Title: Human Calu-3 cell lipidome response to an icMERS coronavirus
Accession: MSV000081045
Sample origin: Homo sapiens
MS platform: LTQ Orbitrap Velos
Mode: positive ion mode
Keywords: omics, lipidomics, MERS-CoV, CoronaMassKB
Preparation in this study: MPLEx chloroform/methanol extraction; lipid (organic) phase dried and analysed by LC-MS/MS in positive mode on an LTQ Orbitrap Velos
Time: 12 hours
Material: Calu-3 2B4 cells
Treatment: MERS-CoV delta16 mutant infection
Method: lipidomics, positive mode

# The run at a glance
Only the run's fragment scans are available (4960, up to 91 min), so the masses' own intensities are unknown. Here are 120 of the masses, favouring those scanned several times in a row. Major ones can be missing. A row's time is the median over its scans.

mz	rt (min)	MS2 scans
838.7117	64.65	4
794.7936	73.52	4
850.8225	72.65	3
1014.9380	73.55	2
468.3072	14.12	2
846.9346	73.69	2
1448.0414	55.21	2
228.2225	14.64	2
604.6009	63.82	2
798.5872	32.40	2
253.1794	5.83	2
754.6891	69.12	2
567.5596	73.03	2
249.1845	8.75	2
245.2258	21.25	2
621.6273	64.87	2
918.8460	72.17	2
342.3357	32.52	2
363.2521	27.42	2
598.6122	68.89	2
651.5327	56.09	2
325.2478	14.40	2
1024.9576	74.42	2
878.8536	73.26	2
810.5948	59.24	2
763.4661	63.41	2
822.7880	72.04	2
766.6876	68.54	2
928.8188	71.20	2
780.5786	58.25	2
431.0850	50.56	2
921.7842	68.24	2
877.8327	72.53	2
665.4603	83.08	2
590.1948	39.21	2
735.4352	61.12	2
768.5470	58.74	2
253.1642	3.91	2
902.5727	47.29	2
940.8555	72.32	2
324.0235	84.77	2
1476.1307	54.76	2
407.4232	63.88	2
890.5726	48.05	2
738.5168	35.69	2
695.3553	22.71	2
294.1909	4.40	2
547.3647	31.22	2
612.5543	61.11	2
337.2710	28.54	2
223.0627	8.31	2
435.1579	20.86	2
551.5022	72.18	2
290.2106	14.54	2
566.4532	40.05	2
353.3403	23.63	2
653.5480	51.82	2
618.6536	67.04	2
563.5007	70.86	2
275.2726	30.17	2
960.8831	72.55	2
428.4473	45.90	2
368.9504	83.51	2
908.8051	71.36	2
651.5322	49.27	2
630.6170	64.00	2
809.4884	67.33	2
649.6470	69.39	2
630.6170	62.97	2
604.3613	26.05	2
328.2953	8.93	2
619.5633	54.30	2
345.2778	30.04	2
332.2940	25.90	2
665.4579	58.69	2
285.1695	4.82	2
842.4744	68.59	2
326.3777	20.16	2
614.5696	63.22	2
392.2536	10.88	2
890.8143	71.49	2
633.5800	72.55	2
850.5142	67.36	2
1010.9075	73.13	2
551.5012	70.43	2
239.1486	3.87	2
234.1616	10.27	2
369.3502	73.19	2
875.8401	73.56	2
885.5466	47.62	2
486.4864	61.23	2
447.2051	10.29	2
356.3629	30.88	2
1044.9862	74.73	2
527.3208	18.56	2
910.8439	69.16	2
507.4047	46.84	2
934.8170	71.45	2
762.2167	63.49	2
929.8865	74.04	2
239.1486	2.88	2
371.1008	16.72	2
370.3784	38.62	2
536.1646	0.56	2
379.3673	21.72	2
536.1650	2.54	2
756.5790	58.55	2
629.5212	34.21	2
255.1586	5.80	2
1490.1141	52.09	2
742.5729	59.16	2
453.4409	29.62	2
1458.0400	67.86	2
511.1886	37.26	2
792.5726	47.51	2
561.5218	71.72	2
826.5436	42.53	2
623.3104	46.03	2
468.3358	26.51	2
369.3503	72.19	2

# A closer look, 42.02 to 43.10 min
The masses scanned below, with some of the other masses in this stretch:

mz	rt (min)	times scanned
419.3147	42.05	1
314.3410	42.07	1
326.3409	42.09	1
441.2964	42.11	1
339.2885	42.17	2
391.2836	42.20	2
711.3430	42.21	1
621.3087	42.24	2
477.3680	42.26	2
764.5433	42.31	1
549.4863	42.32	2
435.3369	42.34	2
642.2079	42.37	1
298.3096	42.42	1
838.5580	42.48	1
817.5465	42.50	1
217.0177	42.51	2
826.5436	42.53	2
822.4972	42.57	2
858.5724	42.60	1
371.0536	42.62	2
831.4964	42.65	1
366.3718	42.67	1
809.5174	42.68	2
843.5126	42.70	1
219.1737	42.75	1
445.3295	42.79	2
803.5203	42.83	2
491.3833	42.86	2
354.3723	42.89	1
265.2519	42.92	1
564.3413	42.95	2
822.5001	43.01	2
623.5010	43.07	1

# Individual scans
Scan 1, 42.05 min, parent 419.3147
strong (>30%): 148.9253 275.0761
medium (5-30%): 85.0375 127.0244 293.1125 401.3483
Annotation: Ion formula probably C26H43O4+. A better scan would help confirm this. Much of the strong signal is not assigned to this ion.

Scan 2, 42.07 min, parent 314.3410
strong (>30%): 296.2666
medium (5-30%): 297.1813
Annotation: Ion formula probably C20H44NO+. Much of the strong signal is not assigned to this ion.

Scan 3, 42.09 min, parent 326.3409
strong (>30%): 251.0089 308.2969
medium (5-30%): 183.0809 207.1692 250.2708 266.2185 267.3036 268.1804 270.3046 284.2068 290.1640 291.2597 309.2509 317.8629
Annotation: Ion formula probably C21H44NO+. Much of the strong signal is not assigned to this ion.

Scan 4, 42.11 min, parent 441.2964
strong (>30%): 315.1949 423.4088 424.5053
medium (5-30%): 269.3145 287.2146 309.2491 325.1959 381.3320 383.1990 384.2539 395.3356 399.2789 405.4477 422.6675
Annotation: Ion formula probably C26H42NaO4+. A better scan would help confirm this.

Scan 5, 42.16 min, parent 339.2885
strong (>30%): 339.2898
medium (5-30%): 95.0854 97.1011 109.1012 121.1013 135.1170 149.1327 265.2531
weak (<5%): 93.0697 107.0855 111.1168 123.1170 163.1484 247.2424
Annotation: Ion C21H39O3+, likely [M+H-H2O]+ of C21H40O4; structure open.
Fragment ions:
- 339.2898: C21H39O3+ precursor
- 265.2531: C18H33O+
- 247.2424: C18H31+
- 163.1484: C12H19+
- 149.1327: C11H17+
- 135.1170: C10H15+
- 123.1170: C9H15+
- 121.1013: C9H13+
- 111.1168: C8H15+
- 109.1012: C8H13+
- 107.0855: C8H11+
- 97.1011: C7H13+
- 95.0854: C7H11+
- 93.0697: C7H9+

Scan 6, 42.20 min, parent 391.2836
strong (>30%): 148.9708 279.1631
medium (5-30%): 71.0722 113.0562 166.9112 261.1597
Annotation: Ion formula probably C24H39O4+. Much of the strong signal is not assigned to this ion.

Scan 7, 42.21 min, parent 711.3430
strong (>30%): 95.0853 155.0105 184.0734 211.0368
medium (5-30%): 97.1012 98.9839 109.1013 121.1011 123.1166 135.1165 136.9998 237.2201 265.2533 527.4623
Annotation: Small ions: 135.1165 C10H15+, 123.1166 C9H15+, 121.1011 C9H13+, 109.1013 C8H13+, 97.1012 C7H13+, 95.0853 C7H11+.

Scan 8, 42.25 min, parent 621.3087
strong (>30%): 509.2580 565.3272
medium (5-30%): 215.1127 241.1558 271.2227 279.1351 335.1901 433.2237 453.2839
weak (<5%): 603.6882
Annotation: The ion is C33H51O7P2+. A better scan would help confirm this.

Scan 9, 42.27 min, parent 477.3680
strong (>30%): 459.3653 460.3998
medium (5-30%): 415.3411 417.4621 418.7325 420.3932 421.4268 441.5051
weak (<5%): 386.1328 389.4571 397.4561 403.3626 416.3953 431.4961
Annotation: Ion formula probably C28H49N2O4+. A better scan would help confirm this. Much of the strong signal is not assigned to this ion.

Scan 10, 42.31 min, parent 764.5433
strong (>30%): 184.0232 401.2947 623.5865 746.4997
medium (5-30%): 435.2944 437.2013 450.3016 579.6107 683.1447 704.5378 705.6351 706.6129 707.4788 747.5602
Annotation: Ion formula probably C40H79NO10P+. A better scan would help confirm this.

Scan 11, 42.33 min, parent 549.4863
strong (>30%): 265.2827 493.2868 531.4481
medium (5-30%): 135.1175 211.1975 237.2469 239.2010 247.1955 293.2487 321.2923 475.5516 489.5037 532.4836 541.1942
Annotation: The ion is C35H65O4+. A better scan would help confirm this. Much of the strong signal is not assigned to this ion.

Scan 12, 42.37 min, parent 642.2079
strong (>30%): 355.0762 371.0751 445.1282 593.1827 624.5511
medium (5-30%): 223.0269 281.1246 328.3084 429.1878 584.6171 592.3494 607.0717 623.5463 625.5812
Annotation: Likely siloxane background ion. A better scan would help confirm this.

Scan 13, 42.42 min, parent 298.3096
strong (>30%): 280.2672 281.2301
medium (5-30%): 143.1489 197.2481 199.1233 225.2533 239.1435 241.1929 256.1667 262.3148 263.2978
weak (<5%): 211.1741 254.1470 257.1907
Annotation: Ion formula probably C19H40NO+. Much of the strong signal is not assigned to this ion.

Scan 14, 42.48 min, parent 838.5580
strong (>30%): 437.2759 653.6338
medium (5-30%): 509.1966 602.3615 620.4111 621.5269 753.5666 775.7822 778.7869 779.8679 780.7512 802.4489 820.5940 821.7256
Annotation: Ion formula probably C46H81NO10P+. A better scan would help confirm this. Much of the strong signal is not assigned to this ion.

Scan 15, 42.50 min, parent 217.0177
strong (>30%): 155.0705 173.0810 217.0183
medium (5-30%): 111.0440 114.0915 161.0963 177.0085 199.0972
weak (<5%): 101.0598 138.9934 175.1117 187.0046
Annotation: Small ions: 111.0440 C6H7O2+.

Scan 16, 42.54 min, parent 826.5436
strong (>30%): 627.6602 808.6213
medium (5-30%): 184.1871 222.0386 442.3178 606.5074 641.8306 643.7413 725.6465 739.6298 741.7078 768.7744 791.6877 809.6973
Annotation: Ion formula probably C41H81NO13P+. Another ion of the same compound would help confirm this. Much of the strong signal is not assigned to this ion.

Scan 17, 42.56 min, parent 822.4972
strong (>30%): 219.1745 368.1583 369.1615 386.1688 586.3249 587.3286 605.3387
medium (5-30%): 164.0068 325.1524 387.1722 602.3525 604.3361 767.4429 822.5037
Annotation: Ion formula probably C44H72NO13+. A better scan would help confirm this.
Fragment ions:
- 822.5037: C44H72NO13+ precursor
- 767.4429: C40H65NO13+•
- 605.3387: C29H51NO12+•
- 604.3361: C29H50NO12+
- 602.3525: C30H52NO11+
- 587.3286: C29H49NO11+•
- 586.3249: C29H48NO11+
- 386.1688: C29H22O+•
- 325.1524: C16H23NO6+•
- 219.1745: C15H23O+

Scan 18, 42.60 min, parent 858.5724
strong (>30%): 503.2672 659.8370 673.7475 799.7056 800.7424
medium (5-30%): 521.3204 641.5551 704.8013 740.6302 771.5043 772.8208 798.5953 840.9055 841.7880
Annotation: Ion formula probably C48H81N3O8P+. Another ion of the same compound would help confirm this. Much of the strong signal is not assigned to this ion.

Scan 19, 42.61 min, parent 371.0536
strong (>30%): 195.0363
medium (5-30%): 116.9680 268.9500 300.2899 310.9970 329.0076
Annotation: Likely metal adduct ion.

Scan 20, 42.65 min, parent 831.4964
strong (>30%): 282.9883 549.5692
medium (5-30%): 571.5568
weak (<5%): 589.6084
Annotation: Ion formula probably C41H77NaO13P+. A better scan would help confirm this.

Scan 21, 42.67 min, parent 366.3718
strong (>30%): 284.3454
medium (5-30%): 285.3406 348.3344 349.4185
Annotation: The ion is C24H48NO+. A better scan would help confirm this.

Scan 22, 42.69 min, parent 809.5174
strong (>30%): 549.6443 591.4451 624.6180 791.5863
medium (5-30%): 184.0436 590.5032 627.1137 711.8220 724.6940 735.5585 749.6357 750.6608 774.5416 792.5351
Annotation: Ion formula probably C41H78O13P+. Another ion of the same compound would help confirm this. Much of the strong signal is not assigned to this ion.

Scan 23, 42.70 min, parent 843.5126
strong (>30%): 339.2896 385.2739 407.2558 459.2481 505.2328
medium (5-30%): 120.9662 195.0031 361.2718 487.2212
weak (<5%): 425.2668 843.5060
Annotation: Ion formula probably C46H77NaO10P+.
Fragment ions:
- 843.5060: C46H77NaO10P+ precursor
- 505.2328: C25H39NaO7P+
- 487.2212: C25H37NaO6P+
- 459.2481: C21H41NaO7P+
- 385.2739: C25H37O3+
- 361.2718: C21H38NaO3+
- 339.2896: C21H39O3+
- 195.0031: C3H9NaO6P+

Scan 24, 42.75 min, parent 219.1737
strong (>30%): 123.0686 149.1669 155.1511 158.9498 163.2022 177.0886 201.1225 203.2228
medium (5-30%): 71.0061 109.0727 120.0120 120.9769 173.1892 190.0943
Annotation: Ion formula probably C15H23O+. A better scan would help confirm this. Much of the strong signal is not assigned to this ion.

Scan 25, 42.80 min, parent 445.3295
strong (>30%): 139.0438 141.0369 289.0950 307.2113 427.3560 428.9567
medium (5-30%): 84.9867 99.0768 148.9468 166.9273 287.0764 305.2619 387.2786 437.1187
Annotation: Ion formula probably C28H45O4+. A better scan would help confirm this. Much of the strong signal is not assigned to this ion.

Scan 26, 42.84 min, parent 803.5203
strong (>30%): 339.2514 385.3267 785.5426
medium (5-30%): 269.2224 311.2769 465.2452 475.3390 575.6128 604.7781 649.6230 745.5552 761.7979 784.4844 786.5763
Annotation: Ion formula probably C46H76O9P+. A better scan would help confirm this.

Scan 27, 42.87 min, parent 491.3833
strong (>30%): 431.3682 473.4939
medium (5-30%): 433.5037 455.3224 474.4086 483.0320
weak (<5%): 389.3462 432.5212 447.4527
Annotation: The ion is C29H51N2O4+. A better scan would help confirm this. Much of the strong signal is not assigned to this ion.

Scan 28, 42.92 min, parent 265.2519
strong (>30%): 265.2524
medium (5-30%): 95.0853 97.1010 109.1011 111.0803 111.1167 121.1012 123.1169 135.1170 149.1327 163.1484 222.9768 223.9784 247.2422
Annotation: The ion is C18H33O+. Likely class: Fatty Acyls.
Fragment ions:
- 265.2524: C18H33O+ precursor
- 247.2422: C18H31+
- 163.1484: C12H19+
- 149.1327: C11H17+
- 135.1170: C10H15+
- 123.1169: C9H15+
- 121.1012: C9H13+
- 111.1167: C8H15+
- 111.0803: C7H11O+
- 109.1011: C8H13+
- 97.1010: C7H13+
- 95.0853: C7H11+

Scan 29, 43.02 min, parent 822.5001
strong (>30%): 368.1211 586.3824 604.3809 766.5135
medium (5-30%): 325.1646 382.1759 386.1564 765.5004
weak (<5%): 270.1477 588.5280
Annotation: Ion C48H69N3NaO7+, likely [M+Na]+ of C48H69N3O7; structure open. A better scan would help confirm this.
Candidates for C48H69N3O7 [M+Na]+, with the chance of each:
- CC(C)(C)c1cc(Cn2c(=O)n(Cc3cc(C(C)(C)C)c(O)c(C(C)(C)C)c3)c(=O)n(Cc3cc(C(C)(C)C)c(O)c(C(C)(C)CO)c3)c2=O)cc(C(C)(C)C)c1O (in silico) 0.05
- CC(C)(C)c1cc(Cn2c(=O)n(Cc3cc(C(C)(C)C)c(O)c(C(C)(C)C)c3)c(=O)n(C(O)c3cc(C(C)(C)C)c(O)c(C(C)(C)C)c3)c2=O)cc(C(C)(C)C)c1O (in silico) 0.03
- CC(C)(C)c1cc(Cn2c(=O)n(Cc3cc(C(C)(C)C)c(O)c(C(C)(C)C)c3)c(=O)n(Cc3cc(C(C)(C)C)c(O)c(C(C)(C)C)c3O)c2=O)cc(C(C)(C)C)c1O (in silico) 0.03
- other 0.89
Fragment ions:
- 604.3809: C41H50NO3+
- 588.5280: C40H66N3+
- 586.3824: C31H53N3NaO6+
- 386.1564: C19H25NNaO6+
- 368.1211: C17H19N3NaO5+
- 325.1646: C17H25O6+
- 270.1477: C15H21NNaO2+

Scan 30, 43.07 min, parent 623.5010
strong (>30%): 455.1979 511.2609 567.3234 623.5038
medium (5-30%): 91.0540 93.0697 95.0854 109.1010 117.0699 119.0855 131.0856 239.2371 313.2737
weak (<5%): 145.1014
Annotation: Ion formula probably C41H67O4+. A better scan would help confirm this. Much of the strong signal is not assigned to this ion.

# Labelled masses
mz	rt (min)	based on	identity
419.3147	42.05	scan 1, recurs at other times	tentatively C26H43O4+ (the spectrum may be mixed) (perhaps background, or a peak's tail)
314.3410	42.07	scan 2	tentatively C20H44NO+ (the spectrum may be mixed)
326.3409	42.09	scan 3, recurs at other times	tentatively C21H44NO+ (the spectrum may be mixed) (perhaps background, or a peak's tail)
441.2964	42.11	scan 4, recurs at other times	tentatively C26H42NaO4+ (perhaps background, or a peak's tail)
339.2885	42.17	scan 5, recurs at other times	probably C21H40O4 [M+H-H2O]+ (perhaps background, or a peak's tail)
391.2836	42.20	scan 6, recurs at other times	tentatively C24H39O4+ (the spectrum may be mixed) (perhaps background, or a peak's tail)
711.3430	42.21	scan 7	unassigned
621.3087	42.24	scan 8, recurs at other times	probably C33H51O7P2+ (perhaps background, or a peak's tail)
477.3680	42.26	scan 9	tentatively C28H49N2O4+ (the spectrum may be mixed)
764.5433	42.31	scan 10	tentatively C40H79NO10P+
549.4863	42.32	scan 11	probably C35H65O4+ (the spectrum may be mixed)
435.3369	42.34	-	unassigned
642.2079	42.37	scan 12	probably a siloxane background ion
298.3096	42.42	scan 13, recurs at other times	tentatively C19H40NO+ (the spectrum may be mixed) (perhaps background, or a peak's tail)
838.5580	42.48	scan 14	tentatively C46H81NO10P+ (the spectrum may be mixed)
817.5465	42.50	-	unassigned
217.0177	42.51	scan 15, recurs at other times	unassigned (perhaps background, or a peak's tail)
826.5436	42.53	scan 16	tentatively C41H81NO13P+ (the spectrum may be mixed)
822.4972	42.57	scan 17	tentatively C44H72NO13+
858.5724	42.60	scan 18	tentatively C48H81N3O8P+ (the spectrum may be mixed)
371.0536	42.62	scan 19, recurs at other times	probably a metal adduct ion (perhaps background, or a peak's tail)
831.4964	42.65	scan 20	tentatively C41H77NaO13P+
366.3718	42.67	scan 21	probably C24H48NO+
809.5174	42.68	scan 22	tentatively C41H78O13P+ (the spectrum may be mixed)
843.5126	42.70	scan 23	tentatively C46H77NaO10P+
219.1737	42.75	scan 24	tentatively C15H23O+ (the spectrum may be mixed)
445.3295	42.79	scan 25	tentatively C28H45O4+ (the spectrum may be mixed)
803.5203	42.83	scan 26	tentatively C46H76O9P+
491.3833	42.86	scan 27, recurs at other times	probably C29H51N2O4+ (the spectrum may be mixed) (perhaps background, or a peak's tail)
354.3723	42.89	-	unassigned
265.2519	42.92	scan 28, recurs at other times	C18H33O+ (perhaps background, or a peak's tail)
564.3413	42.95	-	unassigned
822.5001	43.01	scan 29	probably C48H69N3O7 [M+Na]+
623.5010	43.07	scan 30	tentatively C41H67O4+ (the spectrum may be mixed)